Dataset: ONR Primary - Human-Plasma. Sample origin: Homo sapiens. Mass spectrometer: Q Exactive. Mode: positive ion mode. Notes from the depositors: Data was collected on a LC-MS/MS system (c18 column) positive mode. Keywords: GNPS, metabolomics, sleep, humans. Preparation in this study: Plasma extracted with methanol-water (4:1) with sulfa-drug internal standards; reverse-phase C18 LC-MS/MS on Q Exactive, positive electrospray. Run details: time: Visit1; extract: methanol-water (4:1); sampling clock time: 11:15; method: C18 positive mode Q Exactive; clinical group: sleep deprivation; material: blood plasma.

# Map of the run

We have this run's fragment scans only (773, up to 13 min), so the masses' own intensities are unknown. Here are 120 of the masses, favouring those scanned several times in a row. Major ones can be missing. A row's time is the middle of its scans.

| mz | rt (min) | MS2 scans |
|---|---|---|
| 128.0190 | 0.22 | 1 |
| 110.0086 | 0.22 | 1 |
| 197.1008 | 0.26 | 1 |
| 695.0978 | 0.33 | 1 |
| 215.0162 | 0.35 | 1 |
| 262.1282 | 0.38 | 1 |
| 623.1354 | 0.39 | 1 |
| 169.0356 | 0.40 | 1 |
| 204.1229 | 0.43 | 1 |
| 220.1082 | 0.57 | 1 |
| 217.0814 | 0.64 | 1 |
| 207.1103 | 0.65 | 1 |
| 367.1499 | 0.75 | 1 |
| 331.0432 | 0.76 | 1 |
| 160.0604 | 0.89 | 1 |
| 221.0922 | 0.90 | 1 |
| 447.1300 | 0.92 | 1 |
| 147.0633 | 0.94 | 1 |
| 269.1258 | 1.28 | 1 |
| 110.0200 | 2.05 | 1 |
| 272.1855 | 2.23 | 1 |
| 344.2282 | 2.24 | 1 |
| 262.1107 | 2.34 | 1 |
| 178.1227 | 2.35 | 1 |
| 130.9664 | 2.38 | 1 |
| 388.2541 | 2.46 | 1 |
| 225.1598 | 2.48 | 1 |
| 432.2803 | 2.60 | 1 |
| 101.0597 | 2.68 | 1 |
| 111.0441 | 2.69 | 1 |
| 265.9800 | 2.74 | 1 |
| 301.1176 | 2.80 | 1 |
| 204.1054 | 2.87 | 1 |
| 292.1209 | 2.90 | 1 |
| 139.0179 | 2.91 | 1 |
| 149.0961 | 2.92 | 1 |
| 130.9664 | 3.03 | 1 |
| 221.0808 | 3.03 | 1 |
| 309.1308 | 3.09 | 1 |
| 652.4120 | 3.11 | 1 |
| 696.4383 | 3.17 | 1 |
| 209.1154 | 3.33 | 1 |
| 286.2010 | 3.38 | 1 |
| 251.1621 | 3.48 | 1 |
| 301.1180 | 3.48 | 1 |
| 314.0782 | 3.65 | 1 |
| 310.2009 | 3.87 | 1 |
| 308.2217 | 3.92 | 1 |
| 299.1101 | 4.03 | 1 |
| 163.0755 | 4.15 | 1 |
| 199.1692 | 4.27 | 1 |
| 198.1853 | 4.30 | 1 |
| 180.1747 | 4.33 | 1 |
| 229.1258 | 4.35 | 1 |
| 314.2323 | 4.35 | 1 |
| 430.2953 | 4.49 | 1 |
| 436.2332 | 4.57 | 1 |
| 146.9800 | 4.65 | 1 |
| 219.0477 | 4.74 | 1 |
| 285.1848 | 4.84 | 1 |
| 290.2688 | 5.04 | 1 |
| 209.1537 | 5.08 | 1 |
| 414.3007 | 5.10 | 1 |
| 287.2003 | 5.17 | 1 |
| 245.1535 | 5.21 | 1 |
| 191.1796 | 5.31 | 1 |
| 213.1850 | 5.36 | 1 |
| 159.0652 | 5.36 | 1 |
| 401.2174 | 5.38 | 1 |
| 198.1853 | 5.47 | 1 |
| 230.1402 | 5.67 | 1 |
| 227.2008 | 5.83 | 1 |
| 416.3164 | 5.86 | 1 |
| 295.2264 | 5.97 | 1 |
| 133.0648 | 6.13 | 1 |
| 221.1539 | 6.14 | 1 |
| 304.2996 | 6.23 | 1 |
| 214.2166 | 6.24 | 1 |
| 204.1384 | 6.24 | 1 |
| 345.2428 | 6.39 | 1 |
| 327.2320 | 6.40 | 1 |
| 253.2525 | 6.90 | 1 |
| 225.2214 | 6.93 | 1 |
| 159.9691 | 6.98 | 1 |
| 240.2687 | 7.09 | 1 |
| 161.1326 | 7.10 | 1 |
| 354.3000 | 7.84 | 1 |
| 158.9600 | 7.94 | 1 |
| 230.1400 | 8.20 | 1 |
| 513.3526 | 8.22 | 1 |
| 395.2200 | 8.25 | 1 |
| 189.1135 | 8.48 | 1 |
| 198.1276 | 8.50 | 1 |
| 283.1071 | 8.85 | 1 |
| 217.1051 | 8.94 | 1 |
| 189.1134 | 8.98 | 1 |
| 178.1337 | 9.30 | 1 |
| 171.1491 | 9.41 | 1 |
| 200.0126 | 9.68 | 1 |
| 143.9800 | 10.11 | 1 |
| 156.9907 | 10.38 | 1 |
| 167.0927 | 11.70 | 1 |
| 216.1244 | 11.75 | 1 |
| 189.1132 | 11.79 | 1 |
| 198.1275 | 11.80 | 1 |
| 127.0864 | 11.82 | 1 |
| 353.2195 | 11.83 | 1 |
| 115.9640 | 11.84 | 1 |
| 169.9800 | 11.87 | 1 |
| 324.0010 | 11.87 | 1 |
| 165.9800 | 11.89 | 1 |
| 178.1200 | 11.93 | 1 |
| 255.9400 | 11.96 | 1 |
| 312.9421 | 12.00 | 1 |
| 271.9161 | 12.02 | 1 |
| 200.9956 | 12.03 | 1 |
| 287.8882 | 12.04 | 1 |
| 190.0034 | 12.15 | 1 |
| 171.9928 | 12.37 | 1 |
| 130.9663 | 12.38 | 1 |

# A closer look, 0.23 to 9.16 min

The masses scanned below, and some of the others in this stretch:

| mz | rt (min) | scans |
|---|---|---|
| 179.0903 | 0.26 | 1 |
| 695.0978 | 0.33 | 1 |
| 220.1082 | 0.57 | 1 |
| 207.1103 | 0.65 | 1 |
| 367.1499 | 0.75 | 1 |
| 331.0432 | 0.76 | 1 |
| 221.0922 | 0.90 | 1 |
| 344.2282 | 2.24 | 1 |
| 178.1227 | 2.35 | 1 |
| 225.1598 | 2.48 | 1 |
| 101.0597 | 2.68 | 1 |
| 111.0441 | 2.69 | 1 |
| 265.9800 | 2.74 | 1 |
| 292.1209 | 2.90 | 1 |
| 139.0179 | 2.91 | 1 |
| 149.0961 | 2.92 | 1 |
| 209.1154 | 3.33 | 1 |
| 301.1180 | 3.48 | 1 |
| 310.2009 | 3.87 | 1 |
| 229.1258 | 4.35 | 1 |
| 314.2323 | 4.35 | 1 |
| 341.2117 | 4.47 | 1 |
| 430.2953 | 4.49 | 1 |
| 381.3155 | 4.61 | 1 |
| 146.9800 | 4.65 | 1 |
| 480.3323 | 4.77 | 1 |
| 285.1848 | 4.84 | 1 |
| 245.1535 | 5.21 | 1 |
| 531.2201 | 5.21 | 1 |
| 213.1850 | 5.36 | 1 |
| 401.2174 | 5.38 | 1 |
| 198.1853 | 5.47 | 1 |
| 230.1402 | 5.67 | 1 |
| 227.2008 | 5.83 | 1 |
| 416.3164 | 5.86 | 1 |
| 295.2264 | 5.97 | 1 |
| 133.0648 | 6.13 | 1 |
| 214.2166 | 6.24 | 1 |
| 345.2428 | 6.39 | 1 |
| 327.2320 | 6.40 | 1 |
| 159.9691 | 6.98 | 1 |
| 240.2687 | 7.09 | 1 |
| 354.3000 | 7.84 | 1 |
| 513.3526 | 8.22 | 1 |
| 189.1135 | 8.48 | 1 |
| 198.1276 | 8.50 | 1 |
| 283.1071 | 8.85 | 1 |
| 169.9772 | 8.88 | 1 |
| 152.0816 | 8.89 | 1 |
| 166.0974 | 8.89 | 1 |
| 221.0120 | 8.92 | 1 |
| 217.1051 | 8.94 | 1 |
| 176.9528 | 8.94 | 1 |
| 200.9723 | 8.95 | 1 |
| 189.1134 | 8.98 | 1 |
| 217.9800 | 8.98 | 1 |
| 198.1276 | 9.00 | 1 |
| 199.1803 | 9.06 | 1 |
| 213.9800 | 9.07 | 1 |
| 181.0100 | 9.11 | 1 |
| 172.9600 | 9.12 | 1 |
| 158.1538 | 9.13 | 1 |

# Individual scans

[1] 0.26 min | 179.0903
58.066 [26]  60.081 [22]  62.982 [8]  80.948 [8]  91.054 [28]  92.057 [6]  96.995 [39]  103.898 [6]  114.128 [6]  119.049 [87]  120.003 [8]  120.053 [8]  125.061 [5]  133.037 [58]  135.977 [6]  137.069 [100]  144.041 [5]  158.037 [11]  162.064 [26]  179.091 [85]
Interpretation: The ion is C6H12N4NaO+. Another ion of the same compound would help confirm this.
Fragment ions: 58.066 = C3H8N+; 60.081 = C3H10N+; 133.037 = C5H6N2NaO+ loss of CH6N2; 137.069 = C5H10N2NaO+ loss of CH2N2; 162.064 = C6H9N3NaO+ loss of NH3; 179.091 = C6H12N4NaO+ precursor

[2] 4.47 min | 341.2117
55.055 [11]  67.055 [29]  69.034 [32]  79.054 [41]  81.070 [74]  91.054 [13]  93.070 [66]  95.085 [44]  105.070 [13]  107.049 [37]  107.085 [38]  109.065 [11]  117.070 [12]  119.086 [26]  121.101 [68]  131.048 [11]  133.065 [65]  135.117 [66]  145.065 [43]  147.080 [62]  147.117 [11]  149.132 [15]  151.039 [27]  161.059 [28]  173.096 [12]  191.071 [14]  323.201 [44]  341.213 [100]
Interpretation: The ion is C22H29O3+.
Fragment ions: 55.055 = C4H7+; 67.055 = C5H7+; 69.034 = C4H5O+; 79.054 = C6H7+; 81.070 = C6H9+; 91.054 = C7H7+; 93.070 = C7H9+; 95.085 = C7H11+; 105.070 = C8H9+; 107.049 = C7H7O+; 107.085 = C8H11+; 109.065 = C7H9O+; 117.070 = C9H9+; 119.086 = C9H11+; 121.101 = C9H13+; 131.048 = C9H7O+; 133.065 = C9H9O+; 135.117 = C10H15+; 145.065 = C10H9O+; 147.080 = C10H11O+; 147.117 = C11H15+; 149.132 = C11H17+; 151.039 = C8H7O3+; 161.059 = C10H9O2+; 173.096 = C12H13O+; 191.071 = C11H11O3+; 323.201 = C22H27O2+ loss of H2O; 341.213 = C22H29O3+ precursor

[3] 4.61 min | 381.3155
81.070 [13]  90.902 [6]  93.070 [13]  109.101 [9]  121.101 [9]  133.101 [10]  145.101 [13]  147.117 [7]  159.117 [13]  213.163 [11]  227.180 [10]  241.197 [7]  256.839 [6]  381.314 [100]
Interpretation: The ion is C27H41O+. Class: Steroids and steroid derivatives.
Fragment ions: 81.070 = C6H9+; 93.070 = C7H9+; 109.101 = C8H13+; 121.101 = C9H13+; 133.101 = C10H13+; 145.101 = C11H13+; 147.117 = C11H15+; 159.117 = C12H15+; 213.163 = C16H21+; 227.180 = C17H23+; 381.314 = C27H41O+ precursor

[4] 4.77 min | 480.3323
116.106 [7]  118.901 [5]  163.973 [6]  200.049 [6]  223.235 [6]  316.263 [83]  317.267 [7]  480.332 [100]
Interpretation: The ion is C27H46NO6+.
Fragment ions: 316.263 = C21H34NO+; 480.332 = C27H46NO6+ precursor

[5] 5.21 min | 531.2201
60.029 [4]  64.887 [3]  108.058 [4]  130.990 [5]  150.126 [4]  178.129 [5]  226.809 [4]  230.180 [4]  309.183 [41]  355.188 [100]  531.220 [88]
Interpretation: The ion is C26H36NaO10+.
Fragment ions: 309.183 = C19H26NaO2+; 355.188 = C20H28NaO4+; 531.220 = C26H36NaO10+ precursor

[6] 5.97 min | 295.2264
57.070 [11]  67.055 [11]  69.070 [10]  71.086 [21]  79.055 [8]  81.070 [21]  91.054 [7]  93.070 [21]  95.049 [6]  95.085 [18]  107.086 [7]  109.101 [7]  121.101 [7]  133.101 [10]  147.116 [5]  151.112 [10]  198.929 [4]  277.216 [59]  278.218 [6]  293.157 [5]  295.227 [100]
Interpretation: C18H30O3, [M+H]+: FA 18:3;O or an isomer (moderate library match).
Fragment ions: 57.070 = C4H9+; 67.055 = C5H7+; 69.070 = C5H9+; 71.086 = C5H11+; 79.055 = C6H7+; 81.070 = C6H9+; 91.054 = C7H7+; 93.070 = C7H9+; 95.049 = C6H7O+; 95.085 = C7H11+; 107.086 = C8H11+; 109.101 = C8H13+; 121.101 = C9H13+; 133.101 = C10H13+; 151.112 = C10H15O+; 277.216 = C18H29O2+ loss of H2O; 295.227 = C18H31O3+ precursor

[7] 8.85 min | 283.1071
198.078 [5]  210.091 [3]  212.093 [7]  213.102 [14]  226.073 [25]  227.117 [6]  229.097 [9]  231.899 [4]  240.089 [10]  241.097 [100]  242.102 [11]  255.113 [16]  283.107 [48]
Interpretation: Tentative composition C16H15N2O3+. A better scan would help confirm this.
Fragment ions: 213.102 = C13H13N2O+ loss of C3H2O2; 226.073 = C13H10N2O2+•; 227.117 = C14H15N2O+ loss of C2O2; 229.097 = C13H13N2O2+ loss of C3H2O; 240.089 = C14H12N2O2+•; 241.097 = C14H13N2O2+ loss of C2H2O; 255.113 = C15H15N2O2+ loss of CO; 283.107 = C16H15N2O3+ precursor

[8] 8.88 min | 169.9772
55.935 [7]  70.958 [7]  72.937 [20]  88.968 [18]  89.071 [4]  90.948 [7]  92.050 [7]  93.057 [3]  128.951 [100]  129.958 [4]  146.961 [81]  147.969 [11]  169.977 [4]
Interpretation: Likely inorganic or metal-containing ion.

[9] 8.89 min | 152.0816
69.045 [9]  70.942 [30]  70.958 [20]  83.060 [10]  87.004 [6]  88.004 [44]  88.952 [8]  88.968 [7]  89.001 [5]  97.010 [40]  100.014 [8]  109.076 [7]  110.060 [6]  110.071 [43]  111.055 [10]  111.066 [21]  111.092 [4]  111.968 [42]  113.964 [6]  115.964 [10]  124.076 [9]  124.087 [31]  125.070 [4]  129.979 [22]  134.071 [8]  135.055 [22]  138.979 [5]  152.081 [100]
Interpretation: Tentative composition C7H10N3O+.

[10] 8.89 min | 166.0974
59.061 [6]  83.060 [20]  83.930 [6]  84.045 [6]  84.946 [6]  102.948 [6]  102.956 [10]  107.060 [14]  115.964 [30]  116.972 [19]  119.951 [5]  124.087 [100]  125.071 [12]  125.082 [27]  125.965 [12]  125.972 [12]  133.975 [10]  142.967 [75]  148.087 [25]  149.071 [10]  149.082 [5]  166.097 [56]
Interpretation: Likely formula C8H11N3O ([M+H]+, ion C8H12N3O+).

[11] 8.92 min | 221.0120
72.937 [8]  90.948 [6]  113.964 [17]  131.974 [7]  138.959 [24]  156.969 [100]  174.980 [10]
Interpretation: Likely inorganic or metal-containing ion.

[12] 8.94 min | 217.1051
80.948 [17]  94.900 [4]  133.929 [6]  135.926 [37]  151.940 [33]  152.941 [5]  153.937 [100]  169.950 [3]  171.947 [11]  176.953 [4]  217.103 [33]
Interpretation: Likely inorganic or metal-containing ion.

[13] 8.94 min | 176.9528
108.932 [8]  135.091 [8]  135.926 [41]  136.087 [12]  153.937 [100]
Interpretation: Likely inorganic or metal-containing ion.

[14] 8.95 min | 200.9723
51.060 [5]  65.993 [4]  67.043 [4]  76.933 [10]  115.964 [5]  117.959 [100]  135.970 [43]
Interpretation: Likely inorganic or metal-containing ion.

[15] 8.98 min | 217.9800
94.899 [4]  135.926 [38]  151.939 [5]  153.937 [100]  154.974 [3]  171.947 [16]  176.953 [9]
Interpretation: Likely inorganic or metal-containing ion.

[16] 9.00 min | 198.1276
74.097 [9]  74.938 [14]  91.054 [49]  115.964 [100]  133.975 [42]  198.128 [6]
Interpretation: The ion is C14H16N+. Much of the strong signal is not assigned to this ion.

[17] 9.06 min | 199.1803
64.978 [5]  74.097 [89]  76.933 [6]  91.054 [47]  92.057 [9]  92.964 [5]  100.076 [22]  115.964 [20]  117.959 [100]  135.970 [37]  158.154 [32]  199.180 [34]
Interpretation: The ion is C11H23N2O+. Class: Organic carbonic acids and derivatives.
Fragment ions: 74.097 = C4H12N+; 91.054 = C7H7+; 100.076 = C5H10NO+ loss of C6H13N; 158.154 = C9H20NO+ loss of C2H3N; 199.180 = C11H23N2O+ precursor

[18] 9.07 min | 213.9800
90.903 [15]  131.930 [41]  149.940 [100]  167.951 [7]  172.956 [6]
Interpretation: Likely inorganic or metal-containing ion.

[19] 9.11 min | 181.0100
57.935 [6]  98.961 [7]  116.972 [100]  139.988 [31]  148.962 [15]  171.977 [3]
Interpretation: Likely inorganic or metal-containing ion.

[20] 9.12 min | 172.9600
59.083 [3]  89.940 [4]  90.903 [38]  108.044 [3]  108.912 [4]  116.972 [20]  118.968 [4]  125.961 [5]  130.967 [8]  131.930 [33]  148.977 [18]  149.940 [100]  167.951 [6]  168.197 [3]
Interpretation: Likely inorganic or metal-containing ion.

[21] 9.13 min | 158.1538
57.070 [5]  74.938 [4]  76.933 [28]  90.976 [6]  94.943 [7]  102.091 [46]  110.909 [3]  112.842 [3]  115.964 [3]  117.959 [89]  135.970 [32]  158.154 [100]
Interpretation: Likely formula C9H19NO ([M+H]+, ion C9H20NO+).

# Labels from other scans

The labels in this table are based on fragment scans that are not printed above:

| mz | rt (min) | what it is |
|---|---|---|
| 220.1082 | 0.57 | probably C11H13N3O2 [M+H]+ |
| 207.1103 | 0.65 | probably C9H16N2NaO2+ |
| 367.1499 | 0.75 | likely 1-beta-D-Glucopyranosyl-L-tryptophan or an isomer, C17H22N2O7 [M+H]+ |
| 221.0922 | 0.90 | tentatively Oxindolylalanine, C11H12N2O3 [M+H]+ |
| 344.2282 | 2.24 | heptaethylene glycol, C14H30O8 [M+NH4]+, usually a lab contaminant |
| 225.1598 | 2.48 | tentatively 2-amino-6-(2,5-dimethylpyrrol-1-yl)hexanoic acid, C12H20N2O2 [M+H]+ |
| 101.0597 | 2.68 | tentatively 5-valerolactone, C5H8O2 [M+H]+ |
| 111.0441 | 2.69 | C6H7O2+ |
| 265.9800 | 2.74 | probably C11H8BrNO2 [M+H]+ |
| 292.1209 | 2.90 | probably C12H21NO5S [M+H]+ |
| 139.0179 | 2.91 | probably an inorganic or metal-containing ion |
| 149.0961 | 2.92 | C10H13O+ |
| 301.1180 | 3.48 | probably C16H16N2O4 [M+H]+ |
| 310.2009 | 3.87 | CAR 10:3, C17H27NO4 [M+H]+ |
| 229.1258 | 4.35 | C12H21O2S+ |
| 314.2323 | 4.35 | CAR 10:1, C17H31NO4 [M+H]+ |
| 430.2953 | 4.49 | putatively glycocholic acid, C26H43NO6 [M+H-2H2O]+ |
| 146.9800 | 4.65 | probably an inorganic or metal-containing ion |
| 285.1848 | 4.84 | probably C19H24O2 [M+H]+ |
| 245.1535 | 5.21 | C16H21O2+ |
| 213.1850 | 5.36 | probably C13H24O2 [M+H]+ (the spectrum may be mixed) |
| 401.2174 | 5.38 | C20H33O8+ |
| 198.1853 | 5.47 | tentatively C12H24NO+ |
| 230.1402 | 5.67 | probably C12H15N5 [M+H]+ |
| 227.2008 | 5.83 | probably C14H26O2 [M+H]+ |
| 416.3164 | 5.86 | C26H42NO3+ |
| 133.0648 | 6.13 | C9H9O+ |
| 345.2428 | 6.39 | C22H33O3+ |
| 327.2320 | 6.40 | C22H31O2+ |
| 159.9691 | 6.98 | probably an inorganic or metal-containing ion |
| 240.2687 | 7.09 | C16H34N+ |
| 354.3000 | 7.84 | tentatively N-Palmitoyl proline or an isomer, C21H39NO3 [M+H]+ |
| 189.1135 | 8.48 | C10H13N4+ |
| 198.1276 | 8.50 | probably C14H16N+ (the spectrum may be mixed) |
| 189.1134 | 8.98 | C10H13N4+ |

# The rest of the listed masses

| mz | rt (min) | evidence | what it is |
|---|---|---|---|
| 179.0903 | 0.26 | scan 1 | probably C6H12N4NaO+ |
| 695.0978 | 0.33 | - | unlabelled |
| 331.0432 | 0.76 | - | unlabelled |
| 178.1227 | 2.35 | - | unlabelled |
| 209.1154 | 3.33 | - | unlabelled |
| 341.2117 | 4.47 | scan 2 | C22H29O3+ |
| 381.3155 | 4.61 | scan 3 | C27H41O+ |
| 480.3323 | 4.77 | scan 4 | C27H46NO6+ |
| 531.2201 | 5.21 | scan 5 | C26H36NaO10+ |
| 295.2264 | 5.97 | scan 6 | tentatively FA 18:3;O or an isomer, C18H30O3 [M+H]+ |
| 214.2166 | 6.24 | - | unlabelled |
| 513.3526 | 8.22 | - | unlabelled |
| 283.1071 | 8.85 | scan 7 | tentatively C16H15N2O3+ |
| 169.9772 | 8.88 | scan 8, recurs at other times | probably an inorganic or metal-containing ion (perhaps background, or a peak's tail) |
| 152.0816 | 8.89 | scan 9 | tentatively C7H10N3O+ |
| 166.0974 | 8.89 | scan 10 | probably C8H11N3O [M+H]+ |
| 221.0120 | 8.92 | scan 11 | probably an inorganic or metal-containing ion |
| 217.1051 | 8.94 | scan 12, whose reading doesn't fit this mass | unlabelled |
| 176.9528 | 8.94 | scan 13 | probably an inorganic or metal-containing ion |
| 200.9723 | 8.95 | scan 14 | probably an inorganic or metal-containing ion |
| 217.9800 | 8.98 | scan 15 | probably an inorganic or metal-containing ion |
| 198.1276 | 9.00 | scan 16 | probably C14H16N+ (the spectrum may be mixed) |
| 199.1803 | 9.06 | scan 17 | C11H23N2O+ |
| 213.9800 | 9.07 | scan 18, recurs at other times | probably an inorganic or metal-containing ion (perhaps background, or a peak's tail) |
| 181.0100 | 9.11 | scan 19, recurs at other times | probably an inorganic or metal-containing ion (perhaps background, or a peak's tail) |
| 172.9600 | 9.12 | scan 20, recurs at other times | probably an inorganic or metal-containing ion (perhaps background, or a peak's tail) |
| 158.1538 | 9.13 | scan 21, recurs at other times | probably C9H19NO [M+H]+ (perhaps background, or a peak's tail) |